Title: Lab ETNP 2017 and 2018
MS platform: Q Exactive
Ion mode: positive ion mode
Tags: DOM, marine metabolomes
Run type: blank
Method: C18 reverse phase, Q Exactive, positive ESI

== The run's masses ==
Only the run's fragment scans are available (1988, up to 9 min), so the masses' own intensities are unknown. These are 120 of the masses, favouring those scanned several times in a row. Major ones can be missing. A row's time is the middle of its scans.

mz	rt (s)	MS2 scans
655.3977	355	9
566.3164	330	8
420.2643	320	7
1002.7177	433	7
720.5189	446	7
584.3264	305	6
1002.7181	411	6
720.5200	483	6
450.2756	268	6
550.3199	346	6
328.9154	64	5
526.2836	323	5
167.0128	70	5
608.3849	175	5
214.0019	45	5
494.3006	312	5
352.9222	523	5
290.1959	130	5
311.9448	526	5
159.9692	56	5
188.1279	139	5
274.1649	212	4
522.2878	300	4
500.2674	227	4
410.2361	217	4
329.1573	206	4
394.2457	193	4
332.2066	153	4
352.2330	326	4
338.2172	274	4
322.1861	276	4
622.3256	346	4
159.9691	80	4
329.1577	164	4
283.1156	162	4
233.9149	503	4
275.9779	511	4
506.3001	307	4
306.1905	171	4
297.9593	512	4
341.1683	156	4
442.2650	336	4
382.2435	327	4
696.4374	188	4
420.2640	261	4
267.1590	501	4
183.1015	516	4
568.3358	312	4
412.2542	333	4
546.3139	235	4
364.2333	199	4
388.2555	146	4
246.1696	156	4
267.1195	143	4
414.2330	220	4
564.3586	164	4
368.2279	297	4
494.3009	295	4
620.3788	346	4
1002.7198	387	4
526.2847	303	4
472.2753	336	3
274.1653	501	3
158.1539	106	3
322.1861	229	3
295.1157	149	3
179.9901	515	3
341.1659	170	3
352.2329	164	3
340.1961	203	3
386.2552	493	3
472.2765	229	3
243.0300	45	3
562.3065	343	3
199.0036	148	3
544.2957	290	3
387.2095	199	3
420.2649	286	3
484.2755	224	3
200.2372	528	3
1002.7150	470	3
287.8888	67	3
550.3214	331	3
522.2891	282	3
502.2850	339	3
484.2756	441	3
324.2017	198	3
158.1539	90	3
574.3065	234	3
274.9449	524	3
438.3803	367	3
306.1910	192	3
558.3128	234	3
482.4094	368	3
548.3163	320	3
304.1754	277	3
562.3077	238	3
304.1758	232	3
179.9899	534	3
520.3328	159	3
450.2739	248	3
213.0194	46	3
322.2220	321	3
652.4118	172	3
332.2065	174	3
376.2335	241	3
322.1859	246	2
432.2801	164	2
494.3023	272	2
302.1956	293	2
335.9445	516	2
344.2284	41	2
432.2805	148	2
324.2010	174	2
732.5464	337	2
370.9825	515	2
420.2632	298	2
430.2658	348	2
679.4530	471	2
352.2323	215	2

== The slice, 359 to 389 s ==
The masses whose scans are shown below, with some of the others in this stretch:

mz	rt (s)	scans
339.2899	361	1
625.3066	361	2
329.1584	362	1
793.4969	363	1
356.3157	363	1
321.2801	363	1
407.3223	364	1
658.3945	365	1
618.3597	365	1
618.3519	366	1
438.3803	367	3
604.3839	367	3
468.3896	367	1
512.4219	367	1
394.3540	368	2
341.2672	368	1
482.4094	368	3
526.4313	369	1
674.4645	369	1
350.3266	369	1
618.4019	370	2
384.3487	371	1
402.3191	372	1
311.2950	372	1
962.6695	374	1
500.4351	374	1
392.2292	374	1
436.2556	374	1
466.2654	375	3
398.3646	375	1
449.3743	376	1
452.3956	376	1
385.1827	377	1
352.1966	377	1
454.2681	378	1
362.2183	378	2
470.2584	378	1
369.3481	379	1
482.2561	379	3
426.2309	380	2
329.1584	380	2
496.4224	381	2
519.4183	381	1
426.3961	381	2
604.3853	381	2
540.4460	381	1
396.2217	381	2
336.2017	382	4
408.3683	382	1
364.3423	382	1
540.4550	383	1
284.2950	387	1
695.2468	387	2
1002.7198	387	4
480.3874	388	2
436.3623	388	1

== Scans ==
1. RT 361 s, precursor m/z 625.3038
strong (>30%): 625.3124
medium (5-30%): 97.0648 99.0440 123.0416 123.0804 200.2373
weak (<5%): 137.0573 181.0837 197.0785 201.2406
By mass alone: 99.0440 C5H7O2+, 97.0648 C6H9O+. No confident formula. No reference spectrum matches.

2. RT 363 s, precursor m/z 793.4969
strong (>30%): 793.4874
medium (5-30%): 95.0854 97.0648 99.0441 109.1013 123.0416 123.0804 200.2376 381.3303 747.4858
By mass alone: 109.1013 C8H13+, 99.0441 C5H7O2+, 97.0648 C6H9O+, 95.0854 C7H11+. No confident formula. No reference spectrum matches.

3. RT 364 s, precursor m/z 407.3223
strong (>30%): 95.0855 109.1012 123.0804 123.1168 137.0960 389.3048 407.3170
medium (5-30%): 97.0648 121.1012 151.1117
By mass alone: 151.1117 C10H15O+, 109.1012 C8H13+, 97.0648 C6H9O+, 95.0855 C7H11+. No confident formula. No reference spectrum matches.

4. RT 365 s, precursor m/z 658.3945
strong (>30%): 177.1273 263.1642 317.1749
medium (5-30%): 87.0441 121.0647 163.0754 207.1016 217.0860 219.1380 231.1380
Tentative composition C37H56NO9+.
Peaks: 317.1749 = C19H25O4+ | 263.1642 = C16H23O3+ | 231.1380 = C15H19O2+ | 219.1380 = C14H19O2+ | 217.0860 = C13H13O3+ | 207.1016 = C12H15O3+ | 177.1273 = C12H17O+ | 163.0754 = C10H11O2+ | 121.0647 = C8H9O+ | 87.0441 = C4H7O2+

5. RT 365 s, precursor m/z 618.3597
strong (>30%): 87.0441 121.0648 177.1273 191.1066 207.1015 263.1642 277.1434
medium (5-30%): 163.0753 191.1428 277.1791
By mass alone: 121.0648 C8H9O+, 87.0441 C4H7O2+. Candidate ion formulas, none certain: C27H57NO12P+ 0.15. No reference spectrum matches.

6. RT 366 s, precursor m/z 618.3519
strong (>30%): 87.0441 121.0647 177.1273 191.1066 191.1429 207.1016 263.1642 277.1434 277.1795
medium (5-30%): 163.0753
By mass alone: 121.0647 C8H9O+, 87.0441 C4H7O2+. No confident formula. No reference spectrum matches.

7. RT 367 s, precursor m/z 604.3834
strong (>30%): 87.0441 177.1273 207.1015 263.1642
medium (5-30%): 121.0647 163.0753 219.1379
[M+NH4]+ of C34H50O8, probably Cc1cc(CCC(=O)OCCOCCOCCOC(=O)CCc2cc(C)c(O)c(C(C)(C)C)c2)cc(C(C)(C)C)c1O. Likely class: Benzene and substituted derivatives.
Chance of each structure for C34H50O8 [M+NH4]+: Cc1cc(CCC(=O)OCCOCCOCCOC(=O)CCc2cc(C)c(O)c(C(C)(C)C)c2)cc(C(C)(C)C)c1O (72%) | something else (28%)
Peaks: 263.1642 = C16H23O3+ (piece *CCOC(=O)CCc1cc(C)c(O)c(C(C)(C)C)c1) | 219.1379 = C14H19O2+ (piece *C(=O)CCc1cc(C)c(O)c(C(C)(C)C)c1) | 207.1015 = C12H15O3+ | 177.1273 = C12H17O+ (piece *Cc1cc(C)c(O)c(C(C)(C)C)c1) | 163.0753 = C10H11O2+ | 121.0647 = C8H9O+ | 87.0441 = C4H7O2+

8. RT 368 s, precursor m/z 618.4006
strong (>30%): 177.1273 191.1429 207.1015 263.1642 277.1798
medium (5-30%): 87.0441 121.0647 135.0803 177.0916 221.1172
Ion C35H56NO8+, likely [M+NH4]+ of C35H52O8; structure open. Likely class: Benzene and substituted derivatives.
Chance of each structure for C35H52O8 [M+NH4]+: COc1c(C)cc(CCC(=O)OCCOCCOCCOC(=O)CCc2cc(C)c(O)c(C(C)(C)C)c2)cc1C(C)(C)C (6%) | CCC(C)(C)c1cc(CCC(=O)OCCOCCOCCOC(=O)CCc2cc(C)c(O)c(C(C)(C)C)c2)cc(C)c1O (in silico) (5%) | Cc1cc(CCC(=O)OCCOCCOCCOC(=O)CCc2cc(C(C)(C)C)c(O)c(C)c2C)cc(C(C)(C)C)c1O (in silico) (3%) | something else (86%)
Peaks: 277.1798 = C17H25O3+ | 263.1642 = C16H23O3+ | 221.1172 = C13H17O3+ | 207.1015 = C12H15O3+ | 191.1429 = C13H19O+ | 177.1273 = C12H17O+ | 177.0916 = C11H13O2+ | 135.0803 = C9H11O+ | 121.0647 = C8H9O+ | 87.0441 = C4H7O2+

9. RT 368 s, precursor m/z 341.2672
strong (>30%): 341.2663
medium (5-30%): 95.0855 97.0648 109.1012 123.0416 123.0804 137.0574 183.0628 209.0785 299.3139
By mass alone: 109.1012 C8H13+, 97.0648 C6H9O+, 95.0855 C7H11+. No confident formula. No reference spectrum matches.

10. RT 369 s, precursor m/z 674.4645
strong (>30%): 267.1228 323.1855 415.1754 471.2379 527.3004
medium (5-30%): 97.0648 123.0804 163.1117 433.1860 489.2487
[M+NH4]+ of C39H60O8, probably CC(C)(C)c1cc(CCC(=O)OCC(CO)(CO)COC(=O)CCc2cc(C(C)(C)C)c(O)c(C(C)(C)C)c2)cc(C(C)(C)C)c1O. Likely class: Benzene and substituted derivatives.
Chance of each structure for C39H60O8 [M+NH4]+: CC(C)(C)c1cc(CCC(=O)OCC(CO)(CO)COC(=O)CCc2cc(C(C)(C)C)c(O)c(C(C)(C)C)c2)cc(C(C)(C)C)c1O (73%) | something else (27%)
Peaks: 489.2487 = C27H37O8+ | 433.1860 = C23H29O8+ | 323.1855 = C18H27O5+ | 267.1228 = C14H19O5+ | 163.1117 = C11H15O+ | 97.0648 = C6H9O+

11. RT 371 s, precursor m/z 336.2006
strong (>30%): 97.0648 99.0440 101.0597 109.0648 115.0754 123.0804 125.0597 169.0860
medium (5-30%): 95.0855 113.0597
Ion C15H30NO7+, likely [M+NH4]+ of C15H26O7; structure open.
Peaks: 115.0754 = C6H11O2+ | 113.0597 = C6H9O2+ | 109.0648 = C7H9O+ | 101.0597 = C5H9O2+ | 99.0440 = C5H7O2+ | 97.0648 = C6H9O+ | 95.0855 = C7H11+

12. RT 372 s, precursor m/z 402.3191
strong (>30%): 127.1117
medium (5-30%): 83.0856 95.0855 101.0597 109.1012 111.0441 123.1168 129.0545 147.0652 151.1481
Ion C22H44NO5+, likely [M+NH4]+ of C22H40O5; structure open.
Peaks: 151.1481 = C11H19+ | 147.0652 = C6H11O4+ | 129.0545 = C6H9O3+ | 127.1117 = C8H15O+ | 111.0441 = C6H7O2+ | 109.1012 = C8H13+ | 101.0597 = C5H9O2+ | 95.0855 = C7H11+ | 83.0856 = C6H11+

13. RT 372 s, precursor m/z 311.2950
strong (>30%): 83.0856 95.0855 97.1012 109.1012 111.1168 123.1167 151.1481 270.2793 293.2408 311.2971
Ion C20H39O2+, likely [M+H]+ of C20H38O2; structure open.
Peaks: 311.2971 = C20H39O2+ precursor | 151.1481 = C11H19+ | 111.1168 = C8H15+ | 109.1012 = C8H13+ | 97.1012 = C7H13+ | 95.0855 = C7H11+ | 83.0856 = C6H11+

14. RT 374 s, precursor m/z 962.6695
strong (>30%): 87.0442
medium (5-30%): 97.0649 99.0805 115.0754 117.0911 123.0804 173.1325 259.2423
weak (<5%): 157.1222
By mass alone: 173.1325 C13H17+, 117.0911 C6H13O2+, 115.0754 C6H11O2+, 99.0805 C6H11O+, 97.0649 C6H9O+, 87.0442 C4H7O2+. No confident formula. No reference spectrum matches.

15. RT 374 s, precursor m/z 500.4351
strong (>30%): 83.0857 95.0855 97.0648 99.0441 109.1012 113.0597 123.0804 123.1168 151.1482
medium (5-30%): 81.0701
By mass alone: 151.1482 C11H19+, 113.0597 C6H9O2+, 109.1012 C8H13+, 99.0441 C5H7O2+, 97.0648 C6H9O+, 95.0855 C7H11+, 83.0857 C6H11+, 81.0701 C6H9+. No confident formula. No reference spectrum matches.

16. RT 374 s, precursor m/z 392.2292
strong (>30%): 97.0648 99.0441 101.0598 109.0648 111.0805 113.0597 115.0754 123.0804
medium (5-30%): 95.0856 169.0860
Tentative composition C18H34NO8+.
Peaks: 115.0754 = C6H11O2+ | 113.0597 = C6H9O2+ | 111.0805 = C7H11O+ | 109.0648 = C7H9O+ | 101.0598 = C5H9O2+ | 99.0441 = C5H7O2+ | 97.0648 = C6H9O+ | 95.0856 = C7H11+

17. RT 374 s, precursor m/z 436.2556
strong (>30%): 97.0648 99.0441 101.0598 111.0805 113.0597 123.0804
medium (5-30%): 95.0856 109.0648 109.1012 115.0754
Ion C20H38NO9+, likely [M+NH4]+ of C20H34O9; structure open.
Peaks: 115.0754 = C6H11O2+ | 113.0597 = C6H9O2+ | 111.0805 = C7H11O+ | 109.1012 = C8H13+ | 109.0648 = C7H9O+ | 101.0598 = C5H9O2+ | 99.0441 = C5H7O2+ | 97.0648 = C6H9O+ | 95.0856 = C7H11+

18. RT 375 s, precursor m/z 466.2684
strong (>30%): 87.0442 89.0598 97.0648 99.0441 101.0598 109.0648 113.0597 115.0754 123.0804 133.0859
By mass alone: 133.0859 C6H13O3+, 115.0754 C6H11O2+, 113.0597 C6H9O2+, 109.0648 C7H9O+, 101.0598 C5H9O2+, 99.0441 C5H7O2+, 97.0648 C6H9O+, 89.0598 C4H9O2+, 87.0442 C4H7O2+. Often a marker: 133.0859 (polyethylene glycol unit), 89.0598 (polyethylene glycol unit); isomers are possible. No confident formula. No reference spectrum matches.

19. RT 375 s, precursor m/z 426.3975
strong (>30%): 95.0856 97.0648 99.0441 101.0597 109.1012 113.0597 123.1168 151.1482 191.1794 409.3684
By mass alone: 151.1482 C11H19+, 113.0597 C6H9O2+, 109.1012 C8H13+, 101.0597 C5H9O2+, 99.0441 C5H7O2+, 97.0648 C6H9O+, 95.0856 C7H11+. No confident formula. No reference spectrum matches.

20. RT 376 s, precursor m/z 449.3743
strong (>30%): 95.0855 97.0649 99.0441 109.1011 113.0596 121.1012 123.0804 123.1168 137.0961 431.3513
By mass alone: 113.0596 C6H9O2+, 109.1011 C8H13+, 99.0441 C5H7O2+, 97.0649 C6H9O+, 95.0855 C7H11+. No confident formula. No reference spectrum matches.

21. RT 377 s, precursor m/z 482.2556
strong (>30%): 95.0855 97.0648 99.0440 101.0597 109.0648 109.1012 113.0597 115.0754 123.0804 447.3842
By mass alone: 115.0754 C6H11O2+, 113.0597 C6H9O2+, 109.1012 C8H13+, 109.0648 C7H9O+, 101.0597 C5H9O2+, 99.0440 C5H7O2+, 97.0648 C6H9O+, 95.0855 C7H11+. Candidate ion formulas, none certain: C28H36NO6+ 0.12. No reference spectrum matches.

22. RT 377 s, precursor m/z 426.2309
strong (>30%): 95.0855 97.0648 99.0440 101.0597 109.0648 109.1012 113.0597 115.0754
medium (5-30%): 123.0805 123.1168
Ion C18H36NO10+, likely [M+NH4]+ of C18H32O10; structure open.
Peaks: 115.0754 = C6H11O2+ | 113.0597 = C6H9O2+ | 109.1012 = C8H13+ | 109.0648 = C7H9O+ | 101.0597 = C5H9O2+ | 99.0440 = C5H7O2+ | 97.0648 = C6H9O+ | 95.0855 = C7H11+

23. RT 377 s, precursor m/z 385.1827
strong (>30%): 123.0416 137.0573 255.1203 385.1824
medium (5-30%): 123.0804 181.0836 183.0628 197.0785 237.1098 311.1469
Tentative composition C17H30NaO8+. Another ion of the same compound would help confirm this.
Peaks: 385.1824 = C17H30NaO8+ precursor | 311.1469 = C14H24NaO6+ | 255.1203 = C11H20NaO5+ | 237.1098 = C11H18NaO4+ | 197.0785 = C8H14NaO4+ | 183.0628 = C7H12NaO4+ | 181.0836 = C8H14NaO3+ | 137.0573 = C6H10NaO2+ | 123.0416 = C5H8NaO2+

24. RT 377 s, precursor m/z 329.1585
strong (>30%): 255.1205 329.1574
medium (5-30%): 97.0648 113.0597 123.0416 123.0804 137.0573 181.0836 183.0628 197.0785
Ion C14H26NaO7+, likely [M+Na]+ of C14H26O7; structure open.
Peaks: 329.1574 = C14H26NaO7+ precursor | 255.1205 = C11H20NaO5+ | 197.0785 = C8H14NaO4+ | 183.0628 = C7H12NaO4+ | 181.0836 = C8H14NaO3+ | 137.0573 = C6H10NaO2+ | 123.0416 = C5H8NaO2+ | 113.0597 = C6H9O2+ | 97.0648 = C6H9O+

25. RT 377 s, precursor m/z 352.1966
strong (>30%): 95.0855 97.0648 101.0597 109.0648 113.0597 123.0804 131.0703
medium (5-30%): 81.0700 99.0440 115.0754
Ion C15H30NO8+, likely [M+NH4]+ of C15H26O8; structure open.
Peaks: 115.0754 = C6H11O2+ | 113.0597 = C6H9O2+ | 109.0648 = C7H9O+ | 101.0597 = C5H9O2+ | 99.0440 = C5H7O2+ | 97.0648 = C6H9O+ | 95.0855 = C7H11+ | 81.0700 = C6H9+

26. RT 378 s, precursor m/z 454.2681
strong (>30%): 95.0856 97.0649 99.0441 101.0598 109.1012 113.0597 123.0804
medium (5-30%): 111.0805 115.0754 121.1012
By mass alone: 115.0754 C6H11O2+, 113.0597 C6H9O2+, 111.0805 C7H11O+, 109.1012 C8H13+, 101.0598 C5H9O2+, 99.0441 C5H7O2+, 97.0649 C6H9O+, 95.0856 C7H11+. No confident formula. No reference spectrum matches.

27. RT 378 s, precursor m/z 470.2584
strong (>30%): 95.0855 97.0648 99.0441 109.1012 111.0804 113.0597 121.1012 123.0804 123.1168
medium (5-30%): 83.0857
By mass alone: 113.0597 C6H9O2+, 111.0804 C7H11O+, 109.1012 C8H13+, 99.0441 C5H7O2+, 97.0648 C6H9O+, 95.0855 C7H11+, 83.0857 C6H11+. Candidate ion formulas, none certain: C20H40NO11+ 0.26. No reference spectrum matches.

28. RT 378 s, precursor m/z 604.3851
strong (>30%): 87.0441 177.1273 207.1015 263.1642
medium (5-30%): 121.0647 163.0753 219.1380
[M+NH4]+ of C34H50O8, probably Cc1cc(CCC(=O)OCCOCCOCCOC(=O)CCc2cc(C)c(O)c(C(C)(C)C)c2)cc(C(C)(C)C)c1O. Likely class: Benzene and substituted derivatives.
Chance of each structure for C34H50O8 [M+NH4]+: Cc1cc(CCC(=O)OCCOCCOCCOC(=O)CCc2cc(C)c(O)c(C(C)(C)C)c2)cc(C(C)(C)C)c1O (71%) | something else (29%)
Peaks: 263.1642 = C16H23O3+ (piece *CCOC(=O)CCc1cc(C)c(O)c(C(C)(C)C)c1) | 219.1380 = C14H19O2+ (piece *C(=O)CCc1cc(C)c(O)c(C(C)(C)C)c1) | 207.1015 = C12H15O3+ | 177.1273 = C12H17O+ (piece *Cc1cc(C)c(O)c(C(C)(C)C)c1) | 163.0753 = C10H11O2+ | 121.0647 = C8H9O+ | 87.0441 = C4H7O2+

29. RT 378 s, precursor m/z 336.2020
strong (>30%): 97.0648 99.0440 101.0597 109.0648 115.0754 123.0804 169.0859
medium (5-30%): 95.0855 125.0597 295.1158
Ion C15H30NO7+, likely [M+NH4]+ of C15H26O7; structure open.
Peaks: 115.0754 = C6H11O2+ | 109.0648 = C7H9O+ | 101.0597 = C5H9O2+ | 99.0440 = C5H7O2+ | 97.0648 = C6H9O+ | 95.0855 = C7H11+

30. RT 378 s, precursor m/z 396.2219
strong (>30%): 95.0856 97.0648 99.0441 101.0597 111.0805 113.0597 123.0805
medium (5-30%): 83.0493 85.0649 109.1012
Tentative composition C17H34NO9+. Another ion of the same compound would help confirm this.
Peaks: 113.0597 = C6H9O2+ | 111.0805 = C7H11O+ | 109.1012 = C8H13+ | 101.0597 = C5H9O2+ | 99.0441 = C5H7O2+ | 97.0648 = C6H9O+ | 95.0856 = C7H11+ | 85.0649 = C5H9O+ | 83.0493 = C5H7O+

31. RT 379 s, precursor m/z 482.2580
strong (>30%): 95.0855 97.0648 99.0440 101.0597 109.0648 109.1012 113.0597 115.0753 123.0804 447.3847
By mass alone: 115.0753 C6H11O2+, 113.0597 C6H9O2+, 109.1012 C8H13+, 109.0648 C7H9O+, 101.0597 C5H9O2+, 99.0440 C5H7O2+, 97.0648 C6H9O+, 95.0855 C7H11+. No confident formula. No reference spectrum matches.

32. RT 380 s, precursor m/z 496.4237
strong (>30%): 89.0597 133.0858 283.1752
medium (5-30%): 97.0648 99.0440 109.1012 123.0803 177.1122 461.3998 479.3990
Tentative composition C26H58NO7+.
Chance of each structure for C26H54O7 [M+NH4]+: 3,6,9,12,15,18-Hexaoxadotriacontan-1-ol, CCCCCCCCCCCCCCOCCOCCOCCOCCOCCOCCO (41%) | something else (59%)
Peaks: 283.1752 = C12H27O7+ | 109.1012 = C8H13+ | 99.0440 = C5H7O2+ | 97.0648 = C6H9O+

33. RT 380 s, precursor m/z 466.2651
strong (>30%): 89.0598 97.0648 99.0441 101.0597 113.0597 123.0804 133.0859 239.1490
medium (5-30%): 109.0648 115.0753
Ion C21H40NO10+, likely [M+NH4]+ of C21H36O10; structure open. This scan alone may not settle the call.
Peaks: 239.1490 = C10H23O6+ | 133.0859 = C6H13O3+ | 115.0753 = C6H11O2+ | 113.0597 = C6H9O2+ | 109.0648 = C7H9O+ | 101.0597 = C5H9O2+ | 99.0441 = C5H7O2+ | 97.0648 = C6H9O+ | 89.0598 = C4H9O2+

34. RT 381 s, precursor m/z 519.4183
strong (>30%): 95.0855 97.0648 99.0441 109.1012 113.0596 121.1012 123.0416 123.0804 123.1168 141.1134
By mass alone: 141.1134 C6H13N4+, 113.0596 C6H9O2+, 109.1012 C8H13+, 99.0441 C5H7O2+, 97.0648 C6H9O+, 95.0855 C7H11+. No confident formula. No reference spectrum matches.

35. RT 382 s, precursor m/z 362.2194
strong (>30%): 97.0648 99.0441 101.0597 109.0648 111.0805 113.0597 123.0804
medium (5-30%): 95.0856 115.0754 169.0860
Ion C17H32NO7+, likely [M+NH4]+ of C17H28O7; structure open.
Peaks: 115.0754 = C6H11O2+ | 113.0597 = C6H9O2+ | 111.0805 = C7H11O+ | 109.0648 = C7H9O+ | 101.0597 = C5H9O2+ | 99.0441 = C5H7O2+ | 97.0648 = C6H9O+ | 95.0856 = C7H11+

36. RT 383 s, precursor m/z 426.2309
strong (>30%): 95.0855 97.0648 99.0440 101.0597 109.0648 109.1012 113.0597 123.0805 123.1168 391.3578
By mass alone: 113.0597 C6H9O2+, 109.1012 C8H13+, 109.0648 C7H9O+, 101.0597 C5H9O2+, 99.0440 C5H7O2+, 97.0648 C6H9O+, 95.0855 C7H11+. No confident formula. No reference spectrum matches.

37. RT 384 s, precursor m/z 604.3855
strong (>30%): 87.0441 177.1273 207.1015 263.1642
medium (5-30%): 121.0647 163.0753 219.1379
[M+NH4]+ of C34H50O8, probably Cc1cc(CCC(=O)OCCOCCOCCOC(=O)CCc2cc(C)c(O)c(C(C)(C)C)c2)cc(C(C)(C)C)c1O. Likely class: Benzene and substituted derivatives.
Chance of each structure for C34H50O8 [M+NH4]+: Cc1cc(CCC(=O)OCCOCCOCCOC(=O)CCc2cc(C)c(O)c(C(C)(C)C)c2)cc(C(C)(C)C)c1O (72%) | something else (28%)
Peaks: 263.1642 = C16H23O3+ (piece *CCOC(=O)CCc1cc(C)c(O)c(C(C)(C)C)c1) | 219.1379 = C14H19O2+ (piece *C(=O)CCc1cc(C)c(O)c(C(C)(C)C)c1) | 207.1015 = C12H15O3+ | 177.1273 = C12H17O+ (piece *Cc1cc(C)c(O)c(C(C)(C)C)c1) | 163.0753 = C10H11O2+ | 121.0647 = C8H9O+ | 87.0441 = C4H7O2+

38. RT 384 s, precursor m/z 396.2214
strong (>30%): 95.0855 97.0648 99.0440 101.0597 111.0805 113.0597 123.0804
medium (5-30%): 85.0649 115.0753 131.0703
Tentative composition C17H34NO9+. Another ion of the same compound would help confirm this.
Peaks: 115.0753 = C6H11O2+ | 113.0597 = C6H9O2+ | 111.0805 = C7H11O+ | 101.0597 = C5H9O2+ | 99.0440 = C5H7O2+ | 97.0648 = C6H9O+ | 95.0855 = C7H11+ | 85.0649 = C5H9O+

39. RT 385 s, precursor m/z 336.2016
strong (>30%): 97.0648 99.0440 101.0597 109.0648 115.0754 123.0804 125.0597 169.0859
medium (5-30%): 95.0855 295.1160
Ion C15H30NO7+, likely [M+NH4]+ of C15H26O7; structure open.
Peaks: 115.0754 = C6H11O2+ | 109.0648 = C7H9O+ | 101.0597 = C5H9O2+ | 99.0440 = C5H7O2+ | 97.0648 = C6H9O+ | 95.0855 = C7H11+

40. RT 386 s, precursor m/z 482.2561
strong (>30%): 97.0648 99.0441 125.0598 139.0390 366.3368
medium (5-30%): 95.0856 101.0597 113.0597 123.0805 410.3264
By mass alone: 139.0390 C7H7O3+, 113.0597 C6H9O2+, 101.0597 C5H9O2+, 99.0441 C5H7O2+, 97.0648 C6H9O+, 95.0856 C7H11+. Candidate ion formulas, none certain: C25H40NO6S+ 0.23. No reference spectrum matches.

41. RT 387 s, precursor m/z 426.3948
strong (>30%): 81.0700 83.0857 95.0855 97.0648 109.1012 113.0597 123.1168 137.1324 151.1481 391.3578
Ion C26H52NO3+, likely [M+NH4]+ of C26H48O3; structure open.
Peaks: 391.3578 = C26H47O2+ | 151.1481 = C11H19+ | 137.1324 = C10H17+ | 113.0597 = C6H9O2+ | 109.1012 = C8H13+ | 97.0648 = C6H9O+ | 95.0855 = C7H11+ | 83.0857 = C6H11+ | 81.0700 = C6H9+

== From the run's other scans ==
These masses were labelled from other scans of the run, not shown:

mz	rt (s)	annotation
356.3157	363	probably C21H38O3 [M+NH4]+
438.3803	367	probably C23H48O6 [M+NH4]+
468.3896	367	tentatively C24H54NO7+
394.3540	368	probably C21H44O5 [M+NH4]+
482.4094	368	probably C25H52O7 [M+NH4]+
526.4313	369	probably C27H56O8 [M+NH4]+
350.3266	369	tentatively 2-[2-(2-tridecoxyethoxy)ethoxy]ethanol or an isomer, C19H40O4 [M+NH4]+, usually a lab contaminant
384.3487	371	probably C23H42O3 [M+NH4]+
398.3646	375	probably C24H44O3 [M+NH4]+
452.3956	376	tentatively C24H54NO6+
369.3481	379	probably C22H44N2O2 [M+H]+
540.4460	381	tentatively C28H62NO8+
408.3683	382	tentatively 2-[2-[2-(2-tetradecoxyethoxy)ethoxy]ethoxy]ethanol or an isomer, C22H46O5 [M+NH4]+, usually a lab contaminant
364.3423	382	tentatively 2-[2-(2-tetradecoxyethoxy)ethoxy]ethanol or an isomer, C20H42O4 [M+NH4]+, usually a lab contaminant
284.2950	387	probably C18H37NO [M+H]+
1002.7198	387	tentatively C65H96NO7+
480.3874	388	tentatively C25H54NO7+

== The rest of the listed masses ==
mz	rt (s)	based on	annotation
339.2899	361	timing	probably [M+H]+ of the molecule that gives 356.3157 (C21H38O3)
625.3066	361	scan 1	no label
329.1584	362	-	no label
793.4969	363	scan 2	no label
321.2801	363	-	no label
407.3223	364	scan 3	no label
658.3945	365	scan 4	tentatively C37H56NO9+
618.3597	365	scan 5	no label
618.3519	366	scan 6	no label
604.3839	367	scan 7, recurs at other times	likely Cc1cc(CCC(=O)OCCOCCOCCOC(=O)CCc2cc(C)c(O)c(C(C)(C)C)c2)cc(C(C)(C)C)c1O, C34H50O8 [M+NH4]+, usually a lab contaminant (perhaps background, or a peak's tail)
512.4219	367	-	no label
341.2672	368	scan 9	no label
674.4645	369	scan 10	likely CC(C)(C)c1cc(CCC(=O)OCC(CO)(CO)COC(=O)CCc2cc(C(C)(C)C)c(O)c(C(C)(C)C)c2)cc(C(C)(C)C)c1O, C39H60O8 [M+NH4]+, usually a lab contaminant
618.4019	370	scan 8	probably C35H52O8 [M+NH4]+
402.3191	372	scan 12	probably C22H40O5 [M+NH4]+
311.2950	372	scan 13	probably C20H38O2 [M+H]+
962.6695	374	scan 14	no label
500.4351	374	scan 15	no label
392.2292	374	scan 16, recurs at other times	tentatively C18H34NO8+ (perhaps background, or a peak's tail)
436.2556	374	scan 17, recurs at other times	probably C20H34O9 [M+NH4]+ (perhaps background, or a peak's tail)
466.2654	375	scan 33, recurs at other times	probably C21H36O10 [M+NH4]+ (perhaps background, or a peak's tail)
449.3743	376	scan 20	no label
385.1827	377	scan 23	tentatively C17H30NaO8+
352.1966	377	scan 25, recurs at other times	probably C15H26O8 [M+NH4]+ (perhaps background, or a peak's tail)
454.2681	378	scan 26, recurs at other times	no label (perhaps background, or a peak's tail)
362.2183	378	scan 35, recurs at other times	probably C17H28O7 [M+NH4]+ (perhaps background, or a peak's tail)
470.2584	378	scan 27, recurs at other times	no label (perhaps background, or a peak's tail)
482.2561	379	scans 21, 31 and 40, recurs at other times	no label (perhaps background, or a peak's tail)
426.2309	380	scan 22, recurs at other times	probably C18H32O10 [M+NH4]+ (perhaps background, or a peak's tail)
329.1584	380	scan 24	probably C14H26O7 [M+Na]+
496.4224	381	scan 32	tentatively C26H58NO7+
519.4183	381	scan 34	no label
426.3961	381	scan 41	probably C26H48O3 [M+NH4]+
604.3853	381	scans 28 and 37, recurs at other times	likely Cc1cc(CCC(=O)OCCOCCOCCOC(=O)CCc2cc(C)c(O)c(C(C)(C)C)c2)cc(C(C)(C)C)c1O, C34H50O8 [M+NH4]+, usually a lab contaminant (perhaps background, or a peak's tail)
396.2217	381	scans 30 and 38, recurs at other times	tentatively C17H34NO9+ (perhaps background, or a peak's tail)
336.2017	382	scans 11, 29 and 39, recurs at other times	probably C15H26O7 [M+NH4]+ (perhaps background, or a peak's tail)
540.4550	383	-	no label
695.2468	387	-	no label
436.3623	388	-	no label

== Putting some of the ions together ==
- At 363 s, 2 masses probably come from one molecule, C21H38O3: 356.3157 [M+NH4]+ and 339.2899 [M+H]+.